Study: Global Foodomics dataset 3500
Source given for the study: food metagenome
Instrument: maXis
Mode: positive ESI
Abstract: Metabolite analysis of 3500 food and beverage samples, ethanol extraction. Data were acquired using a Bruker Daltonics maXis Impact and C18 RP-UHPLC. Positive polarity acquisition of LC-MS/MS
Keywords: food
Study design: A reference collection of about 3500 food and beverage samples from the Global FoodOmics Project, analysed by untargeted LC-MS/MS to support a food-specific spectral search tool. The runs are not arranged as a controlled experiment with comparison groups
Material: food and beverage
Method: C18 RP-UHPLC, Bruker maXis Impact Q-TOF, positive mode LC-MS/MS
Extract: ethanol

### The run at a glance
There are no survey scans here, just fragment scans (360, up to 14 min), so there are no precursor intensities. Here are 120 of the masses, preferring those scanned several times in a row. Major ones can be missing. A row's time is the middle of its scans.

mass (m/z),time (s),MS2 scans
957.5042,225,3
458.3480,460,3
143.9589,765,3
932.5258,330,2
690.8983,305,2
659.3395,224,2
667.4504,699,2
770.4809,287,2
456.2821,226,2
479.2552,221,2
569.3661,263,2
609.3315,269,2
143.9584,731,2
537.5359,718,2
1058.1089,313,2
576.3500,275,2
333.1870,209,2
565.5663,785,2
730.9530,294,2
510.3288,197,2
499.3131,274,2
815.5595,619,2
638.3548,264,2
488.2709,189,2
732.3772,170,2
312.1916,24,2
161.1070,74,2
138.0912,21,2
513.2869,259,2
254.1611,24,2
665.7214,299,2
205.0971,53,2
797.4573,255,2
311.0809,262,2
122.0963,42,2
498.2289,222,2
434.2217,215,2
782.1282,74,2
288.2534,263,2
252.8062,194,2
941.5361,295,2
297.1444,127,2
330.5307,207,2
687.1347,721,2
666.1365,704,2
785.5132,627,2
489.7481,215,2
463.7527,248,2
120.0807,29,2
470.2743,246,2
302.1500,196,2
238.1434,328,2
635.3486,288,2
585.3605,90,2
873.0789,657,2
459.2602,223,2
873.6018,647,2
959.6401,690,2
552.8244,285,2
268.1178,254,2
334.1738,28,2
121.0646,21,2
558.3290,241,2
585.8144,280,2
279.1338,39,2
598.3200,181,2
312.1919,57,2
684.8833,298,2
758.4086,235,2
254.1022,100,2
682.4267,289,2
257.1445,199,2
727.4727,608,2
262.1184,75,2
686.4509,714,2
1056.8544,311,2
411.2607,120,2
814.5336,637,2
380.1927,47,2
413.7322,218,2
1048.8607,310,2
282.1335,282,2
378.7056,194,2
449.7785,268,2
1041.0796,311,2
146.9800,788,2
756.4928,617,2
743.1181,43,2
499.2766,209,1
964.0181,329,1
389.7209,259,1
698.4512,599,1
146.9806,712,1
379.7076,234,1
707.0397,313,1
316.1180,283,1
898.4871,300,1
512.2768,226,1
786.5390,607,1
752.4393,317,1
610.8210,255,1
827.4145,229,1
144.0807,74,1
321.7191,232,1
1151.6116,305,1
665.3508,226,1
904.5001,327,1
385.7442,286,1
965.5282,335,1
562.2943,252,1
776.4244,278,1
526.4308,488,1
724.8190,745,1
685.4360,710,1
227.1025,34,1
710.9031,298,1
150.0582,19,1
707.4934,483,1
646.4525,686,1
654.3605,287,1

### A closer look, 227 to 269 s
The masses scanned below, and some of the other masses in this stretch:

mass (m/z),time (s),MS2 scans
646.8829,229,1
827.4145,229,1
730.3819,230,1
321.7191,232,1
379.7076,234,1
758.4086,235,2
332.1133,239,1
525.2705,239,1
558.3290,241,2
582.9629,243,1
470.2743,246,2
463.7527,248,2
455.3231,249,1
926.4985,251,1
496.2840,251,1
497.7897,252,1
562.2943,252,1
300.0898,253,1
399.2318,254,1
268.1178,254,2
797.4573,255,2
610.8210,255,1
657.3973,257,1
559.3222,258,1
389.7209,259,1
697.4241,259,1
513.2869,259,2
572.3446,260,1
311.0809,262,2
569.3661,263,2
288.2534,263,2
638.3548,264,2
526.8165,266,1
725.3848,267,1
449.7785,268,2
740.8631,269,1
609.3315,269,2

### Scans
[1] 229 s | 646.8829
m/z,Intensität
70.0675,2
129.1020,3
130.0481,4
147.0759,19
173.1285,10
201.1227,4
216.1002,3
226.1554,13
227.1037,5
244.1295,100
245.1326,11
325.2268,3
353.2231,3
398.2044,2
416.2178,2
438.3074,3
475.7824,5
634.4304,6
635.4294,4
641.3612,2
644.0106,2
By mass alone: 173.1285 C8H17N2O2+, 147.0759 C5H11N2O3+.

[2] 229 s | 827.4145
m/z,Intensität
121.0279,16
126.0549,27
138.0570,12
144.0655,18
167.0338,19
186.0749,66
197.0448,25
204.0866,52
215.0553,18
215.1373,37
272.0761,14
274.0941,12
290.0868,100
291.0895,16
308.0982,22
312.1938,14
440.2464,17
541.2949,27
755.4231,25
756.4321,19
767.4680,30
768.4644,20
By mass alone: 144.0655 C6H10NO3+, 126.0549 C6H8NO2+.

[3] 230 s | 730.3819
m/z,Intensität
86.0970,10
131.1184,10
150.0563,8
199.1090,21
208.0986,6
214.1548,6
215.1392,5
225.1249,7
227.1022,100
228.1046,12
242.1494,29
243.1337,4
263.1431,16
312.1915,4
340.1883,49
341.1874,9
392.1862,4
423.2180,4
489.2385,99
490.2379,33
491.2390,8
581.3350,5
By mass alone: 131.1184 C6H15N2O+, 86.0970 C5H12N+.

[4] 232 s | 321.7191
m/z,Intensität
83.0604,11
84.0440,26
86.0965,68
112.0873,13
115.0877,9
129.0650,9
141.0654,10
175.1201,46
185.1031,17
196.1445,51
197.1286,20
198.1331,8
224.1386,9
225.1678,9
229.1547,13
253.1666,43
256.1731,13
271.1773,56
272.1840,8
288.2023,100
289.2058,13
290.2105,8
By mass alone: 86.0965 C5H12N+, 84.0440 C4H6NO+, 83.0604 C4H7N2+. Often a marker: 86.0965 (leucine or isoleucine immonium), 84.0440 (glutamate or glutamine fragment); isomers are possible.

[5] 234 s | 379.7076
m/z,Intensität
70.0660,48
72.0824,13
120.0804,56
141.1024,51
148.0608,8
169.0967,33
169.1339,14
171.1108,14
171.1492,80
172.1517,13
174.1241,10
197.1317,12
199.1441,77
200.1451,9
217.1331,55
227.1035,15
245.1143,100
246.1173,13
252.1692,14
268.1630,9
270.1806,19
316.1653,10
By mass alone: 171.1492 C9H19N2O+, 169.1339 C9H17N2O+, 141.1024 C7H13N2O+, 120.0804 C8H10N+. Often a marker: 120.0804 (phenylalanine immonium); isomers are possible.

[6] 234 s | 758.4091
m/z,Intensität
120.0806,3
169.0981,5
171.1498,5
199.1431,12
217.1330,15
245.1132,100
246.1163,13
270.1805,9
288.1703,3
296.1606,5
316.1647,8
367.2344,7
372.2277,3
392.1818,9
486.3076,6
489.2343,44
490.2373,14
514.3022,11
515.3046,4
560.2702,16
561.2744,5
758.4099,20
C37H56N7O10+; most likely C37H55N7O10 as [M+H]+. No structure assigned. Estimated probability 0.97.
Possible structures for C37H55N7O10 [M+H]+ (probability):
  CC(NC(=O)C(NC(=O)C(N)C(C)C)C(C)C)C(=O)N1CCCC1C(=O)NC(Cc1ccccc1)C(=O)N1CCCC1C(=O)NC(CCC(=O)O)C(=O)O (in silico) 0.12
  other 0.88
Peak assignments:
  758.4099 C37H56N7O10+ precursor
  560.2702 C27H38N5O8+
  489.2343 C24H33N4O7+
  367.2344 C18H31N4O4+
  316.1647 C17H22N3O3+
  270.1805 C13H24N3O3+
  245.1132 C10H17N2O5+
  217.1330 C13H17N2O+
  199.1431 C10H19N2O2+
  171.1498 C9H19N2O+
  169.0981 C8H13N2O2+

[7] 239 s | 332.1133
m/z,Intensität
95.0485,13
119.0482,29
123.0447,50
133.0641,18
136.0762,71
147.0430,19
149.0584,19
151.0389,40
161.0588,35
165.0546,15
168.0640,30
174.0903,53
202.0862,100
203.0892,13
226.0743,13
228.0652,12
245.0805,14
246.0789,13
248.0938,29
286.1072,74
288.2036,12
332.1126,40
C17H18NO6+; most likely C17H17NO6 as [M+H]+. No structure assigned. Estimated probability 0.84.
Peak assignments:
  332.1126 C17H18NO6+ precursor
  286.1072 C16H16NO4+ loss of CH2O2
  245.0805 C14H13O4+ loss of C3H5NO2
  228.0652 C13H10NO3+
  202.0862 C12H12NO2+
  174.0903 C11H12NO+
  165.0546 C9H9O3+
  161.0588 C10H9O2+
  151.0389 C8H7O3+
  147.0430 C9H7O2+
  136.0762 C8H10NO+
  133.0641 C9H9O+
  123.0447 C7H7O2+
  119.0482 C8H7O+
  95.0485 C6H7O+

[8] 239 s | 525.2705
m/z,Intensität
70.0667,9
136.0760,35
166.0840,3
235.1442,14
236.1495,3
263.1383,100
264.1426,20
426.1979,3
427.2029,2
Ion formula C28H37N4O6+; adduct and structure open. Estimated probability 1.00.
Peak assignments:
  263.1383 C14H19N2O3+
  235.1442 C13H19N2O2+
  136.0760 C8H10NO+

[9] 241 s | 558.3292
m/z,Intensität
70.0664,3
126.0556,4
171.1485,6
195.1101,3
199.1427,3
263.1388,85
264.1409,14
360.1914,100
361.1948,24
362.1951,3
Likely CC(C)C(N)C(=O)NC(C(=O)N1CCCC1C(=O)N1CCCC1C(=O)NC(Cc1ccccc1)C(=O)O)C(C)C or a close isomer (C29H43N5O6, [M+H]+). Estimated probability 0.79. Class: Polypeptides.
Peak assignments:
  360.1914 C19H26N3O4+
  263.1388 C14H19N2O3+
  171.1485 C9H19N2O+

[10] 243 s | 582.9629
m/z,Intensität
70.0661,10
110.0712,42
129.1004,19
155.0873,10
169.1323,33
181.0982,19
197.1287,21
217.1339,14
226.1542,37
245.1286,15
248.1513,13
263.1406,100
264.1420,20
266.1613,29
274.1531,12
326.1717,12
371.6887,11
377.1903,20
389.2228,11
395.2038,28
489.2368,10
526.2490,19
By mass alone: 110.0712 C5H8N3+. Often a marker: 110.0712 (histidine immonium); isomers are possible.

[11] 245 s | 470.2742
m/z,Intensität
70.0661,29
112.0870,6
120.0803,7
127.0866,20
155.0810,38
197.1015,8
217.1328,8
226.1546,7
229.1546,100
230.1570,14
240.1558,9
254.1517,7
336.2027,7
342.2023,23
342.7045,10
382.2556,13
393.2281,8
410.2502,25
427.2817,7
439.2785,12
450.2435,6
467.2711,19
By mass alone: 127.0866 C6H11N2O+, 120.0803 C8H10N+, 112.0870 C5H10N3+.

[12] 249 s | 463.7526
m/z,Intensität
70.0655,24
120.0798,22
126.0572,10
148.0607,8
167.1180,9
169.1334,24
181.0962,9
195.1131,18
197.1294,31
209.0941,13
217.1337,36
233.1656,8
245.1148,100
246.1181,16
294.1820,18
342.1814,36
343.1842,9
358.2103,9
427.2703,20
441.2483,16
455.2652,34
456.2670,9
By mass alone: 169.1334 C9H17N2O+, 167.1180 C9H15N2O+, 70.0655 C4H8N+. Often a marker: 70.0655 (proline immonium); isomers are possible.

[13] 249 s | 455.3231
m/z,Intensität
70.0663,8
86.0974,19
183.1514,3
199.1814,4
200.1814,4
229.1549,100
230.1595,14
Ion formula C23H43N4O5+; adduct and structure open. This scan alone may not settle the call. Estimated probability 0.97.
Peak assignments:
  229.1549 C11H21N2O3+
  199.1814 C11H23N2O+
  86.0974 C5H12N+

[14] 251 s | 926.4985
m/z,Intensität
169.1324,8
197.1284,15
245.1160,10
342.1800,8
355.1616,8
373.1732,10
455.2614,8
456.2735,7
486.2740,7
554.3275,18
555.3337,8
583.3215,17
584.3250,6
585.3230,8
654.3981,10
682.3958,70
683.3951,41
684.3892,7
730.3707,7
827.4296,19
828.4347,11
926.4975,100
C45H68N9O12+; most likely C45H67N9O12 as [M+H]+. No structure assigned. Estimated probability 0.77.
Peak assignments:
  926.4975 C45H68N9O12+ precursor
  828.4347 C40H60N8O11+•
  827.4296 C40H59N8O11+ loss of C5H9NO
  456.2735 C27H38NO5+
  373.1732 C16H21N8O3+
  245.1160 C13H15N3O2+•
  197.1284 C10H17N2O2+

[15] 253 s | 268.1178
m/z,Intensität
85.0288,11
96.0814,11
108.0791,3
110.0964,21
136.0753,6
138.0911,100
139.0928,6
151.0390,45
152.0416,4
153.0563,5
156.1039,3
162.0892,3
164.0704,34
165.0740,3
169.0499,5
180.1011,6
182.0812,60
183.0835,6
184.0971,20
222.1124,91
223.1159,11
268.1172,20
C13H18NO5+; most likely C13H17NO5 as [M+H]+. No structure assigned. Estimated probability 0.94. Class: Carboxylic acids and derivatives.
Possible structures for C13H17NO5 [M+H]+ (probability):
  CC(=NC(C(=O)O)C(C)C)c1c(O)cc(C)oc1=O (in silico) 0.23
  other 0.77
Peak assignments:
  268.1172 C13H18NO5+ precursor
  222.1124 C12H16NO3+ loss of CH2O2
  184.0971 C9H14NO3+ loss of C4H4O2
  182.0812 C9H12NO3+ loss of C4H6O2
  180.1011 C10H14NO2+ loss of C3H4O3
  169.0499 C8H9O4+ loss of C5H9NO
  164.0704 C9H10NO2+
  151.0390 C8H7O3+
  138.0911 C8H12NO+
  136.0753 C8H10NO+
  110.0964 C7H12N+
  96.0814 C6H10N+
  85.0288 C4H5O2+

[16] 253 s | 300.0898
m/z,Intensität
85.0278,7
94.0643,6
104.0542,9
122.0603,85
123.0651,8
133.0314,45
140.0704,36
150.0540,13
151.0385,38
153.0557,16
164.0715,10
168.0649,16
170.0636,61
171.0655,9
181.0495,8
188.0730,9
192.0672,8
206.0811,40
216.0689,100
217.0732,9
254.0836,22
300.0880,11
C13H18NO5S+; most likely C13H17NO5S as [M+H]+. No structure assigned. Estimated probability 0.76.
Peak assignments:
  300.0880 C13H18NO5S+ precursor
  254.0836 C12H16NO3S+ loss of CH2O2
  216.0689 C9H14NO3S+ loss of C4H4O2
  206.0811 C11H12NO3+ loss of C2H6O2S
  188.0730 C8H14NO2S+
  181.0495 C9H9O4+
  170.0636 C8H12NOS+
  168.0649 C8H10NO3+
  151.0385 C8H7O3+
  150.0540 C8H8NO2+
  140.0704 C7H10NO2+
  133.0314 C5H9O2S+
  122.0603 C7H8NO+
  94.0643 C6H8N+
  85.0278 C4H5O2+

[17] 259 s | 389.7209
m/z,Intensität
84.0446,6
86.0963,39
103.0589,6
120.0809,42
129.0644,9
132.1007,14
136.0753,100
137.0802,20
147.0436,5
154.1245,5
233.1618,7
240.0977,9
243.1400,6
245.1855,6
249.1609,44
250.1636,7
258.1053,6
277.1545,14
By mass alone: 136.0753 C8H10NO+, 120.0809 C8H10N+, 86.0963 C5H12N+, 84.0446 C4H6NO+. Often a marker: 136.0753 (tyrosine immonium), 120.0809 (phenylalanine immonium), 86.0963 (leucine or isoleucine immonium); isomers are possible.

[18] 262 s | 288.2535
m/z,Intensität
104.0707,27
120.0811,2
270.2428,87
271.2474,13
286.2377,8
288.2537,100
C16H34NO3+; most likely C16H33NO3 as [M+H]+. No structure assigned. Estimated probability 0.75.
Possible structures for C16H33NO3 [M+H]+ (probability):
  carboxymethyl-(2-hydroxydodecyl)-dimethylazanium, CCCCCCCCCCC(O)C[N+](C)(C)CC(=O)[O-] 0.30
  other 0.70
Peak assignments:
  288.2537 C16H34NO3+ precursor
  270.2428 C16H32NO2+ loss of H2O
  104.0707 C4H10NO2+

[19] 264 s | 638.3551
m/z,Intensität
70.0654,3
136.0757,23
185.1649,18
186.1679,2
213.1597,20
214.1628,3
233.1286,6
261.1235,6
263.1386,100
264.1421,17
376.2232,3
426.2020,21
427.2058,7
C34H48N5O7+; most likely C34H47N5O7 as [M+H]+. No structure assigned. Estimated probability 0.92.
Peak assignments:
  426.2020 C23H28N3O5+
  263.1386 C14H19N2O3+
  261.1235 C14H17N2O3+
  233.1286 C13H17N2O2+
  213.1597 C11H21N2O2+
  185.1649 C10H21N2O+
  136.0757 C8H10NO+

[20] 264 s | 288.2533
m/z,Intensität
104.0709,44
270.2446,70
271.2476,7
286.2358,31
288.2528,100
C16H34NO3+; most likely C16H33NO3 as [M+H]+. No structure assigned.

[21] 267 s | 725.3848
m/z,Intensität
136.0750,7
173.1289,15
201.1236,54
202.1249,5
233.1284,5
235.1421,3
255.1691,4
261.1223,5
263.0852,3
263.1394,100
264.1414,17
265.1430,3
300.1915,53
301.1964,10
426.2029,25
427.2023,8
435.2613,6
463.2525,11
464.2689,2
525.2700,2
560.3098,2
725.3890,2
C37H53N6O9+; most likely C37H52N6O9 as [M+H]+. No structure assigned. Estimated probability 0.97.
Possible structures for C37H52N6O9 [M+H]+ (probability):
  CC(C)CC(NC(=O)C(N)CO)C(=O)NC(C(=O)NC(Cc1ccc(O)cc1)C(=O)N1CCCC1C(=O)NC(Cc1ccccc1)C(=O)O)C(C)C (in silico) 0.10
  other 0.90
Peak assignments:
  725.3890 C37H53N6O9+ precursor
  427.2023 C27H27N2O3+
  426.2029 C23H28N3O5+
  300.1915 C14H26N3O4+
  263.1394 C14H19N2O3+
  261.1223 C14H17N2O3+
  233.1284 C13H17N2O2+
  201.1236 C9H17N2O3+
  173.1289 C8H17N2O2+
  136.0750 C8H10NO+

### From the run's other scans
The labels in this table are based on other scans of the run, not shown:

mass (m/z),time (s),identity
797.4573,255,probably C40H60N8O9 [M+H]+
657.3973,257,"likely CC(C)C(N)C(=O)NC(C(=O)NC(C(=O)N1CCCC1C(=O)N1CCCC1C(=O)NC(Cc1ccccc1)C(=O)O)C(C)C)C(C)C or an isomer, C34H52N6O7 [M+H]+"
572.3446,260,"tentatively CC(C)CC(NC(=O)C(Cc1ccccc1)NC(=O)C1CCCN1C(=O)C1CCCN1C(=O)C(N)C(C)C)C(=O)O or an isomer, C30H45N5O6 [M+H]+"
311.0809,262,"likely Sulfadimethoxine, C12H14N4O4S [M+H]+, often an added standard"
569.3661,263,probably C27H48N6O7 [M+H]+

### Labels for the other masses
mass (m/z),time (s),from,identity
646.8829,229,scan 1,unlabelled
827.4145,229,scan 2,unlabelled
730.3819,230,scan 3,unlabelled
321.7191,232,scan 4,unlabelled
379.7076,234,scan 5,unlabelled
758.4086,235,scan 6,probably C37H55N7O10 [M+H]+
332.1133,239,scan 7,probably C17H17NO6 [M+H]+
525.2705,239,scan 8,C28H37N4O6+
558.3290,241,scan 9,"likely CC(C)C(N)C(=O)NC(C(=O)N1CCCC1C(=O)N1CCCC1C(=O)NC(Cc1ccccc1)C(=O)O)C(C)C or an isomer, C29H43N5O6 [M+H]+"
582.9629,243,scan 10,unlabelled
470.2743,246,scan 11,unlabelled
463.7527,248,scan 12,unlabelled
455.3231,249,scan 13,probably C23H43N4O5+
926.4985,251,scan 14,probably C45H67N9O12 [M+H]+
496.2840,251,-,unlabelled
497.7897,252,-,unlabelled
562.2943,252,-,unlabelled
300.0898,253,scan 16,probably C13H17NO5S [M+H]+
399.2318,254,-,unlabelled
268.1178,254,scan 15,probably C13H17NO5 [M+H]+
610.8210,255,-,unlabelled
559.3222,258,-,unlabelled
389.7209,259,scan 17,unlabelled
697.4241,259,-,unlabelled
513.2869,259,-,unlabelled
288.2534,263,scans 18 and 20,probably C16H33NO3 [M+H]+
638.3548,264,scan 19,probably C34H47N5O7 [M+H]+
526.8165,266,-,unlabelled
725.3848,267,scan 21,probably C37H52N6O9 [M+H]+
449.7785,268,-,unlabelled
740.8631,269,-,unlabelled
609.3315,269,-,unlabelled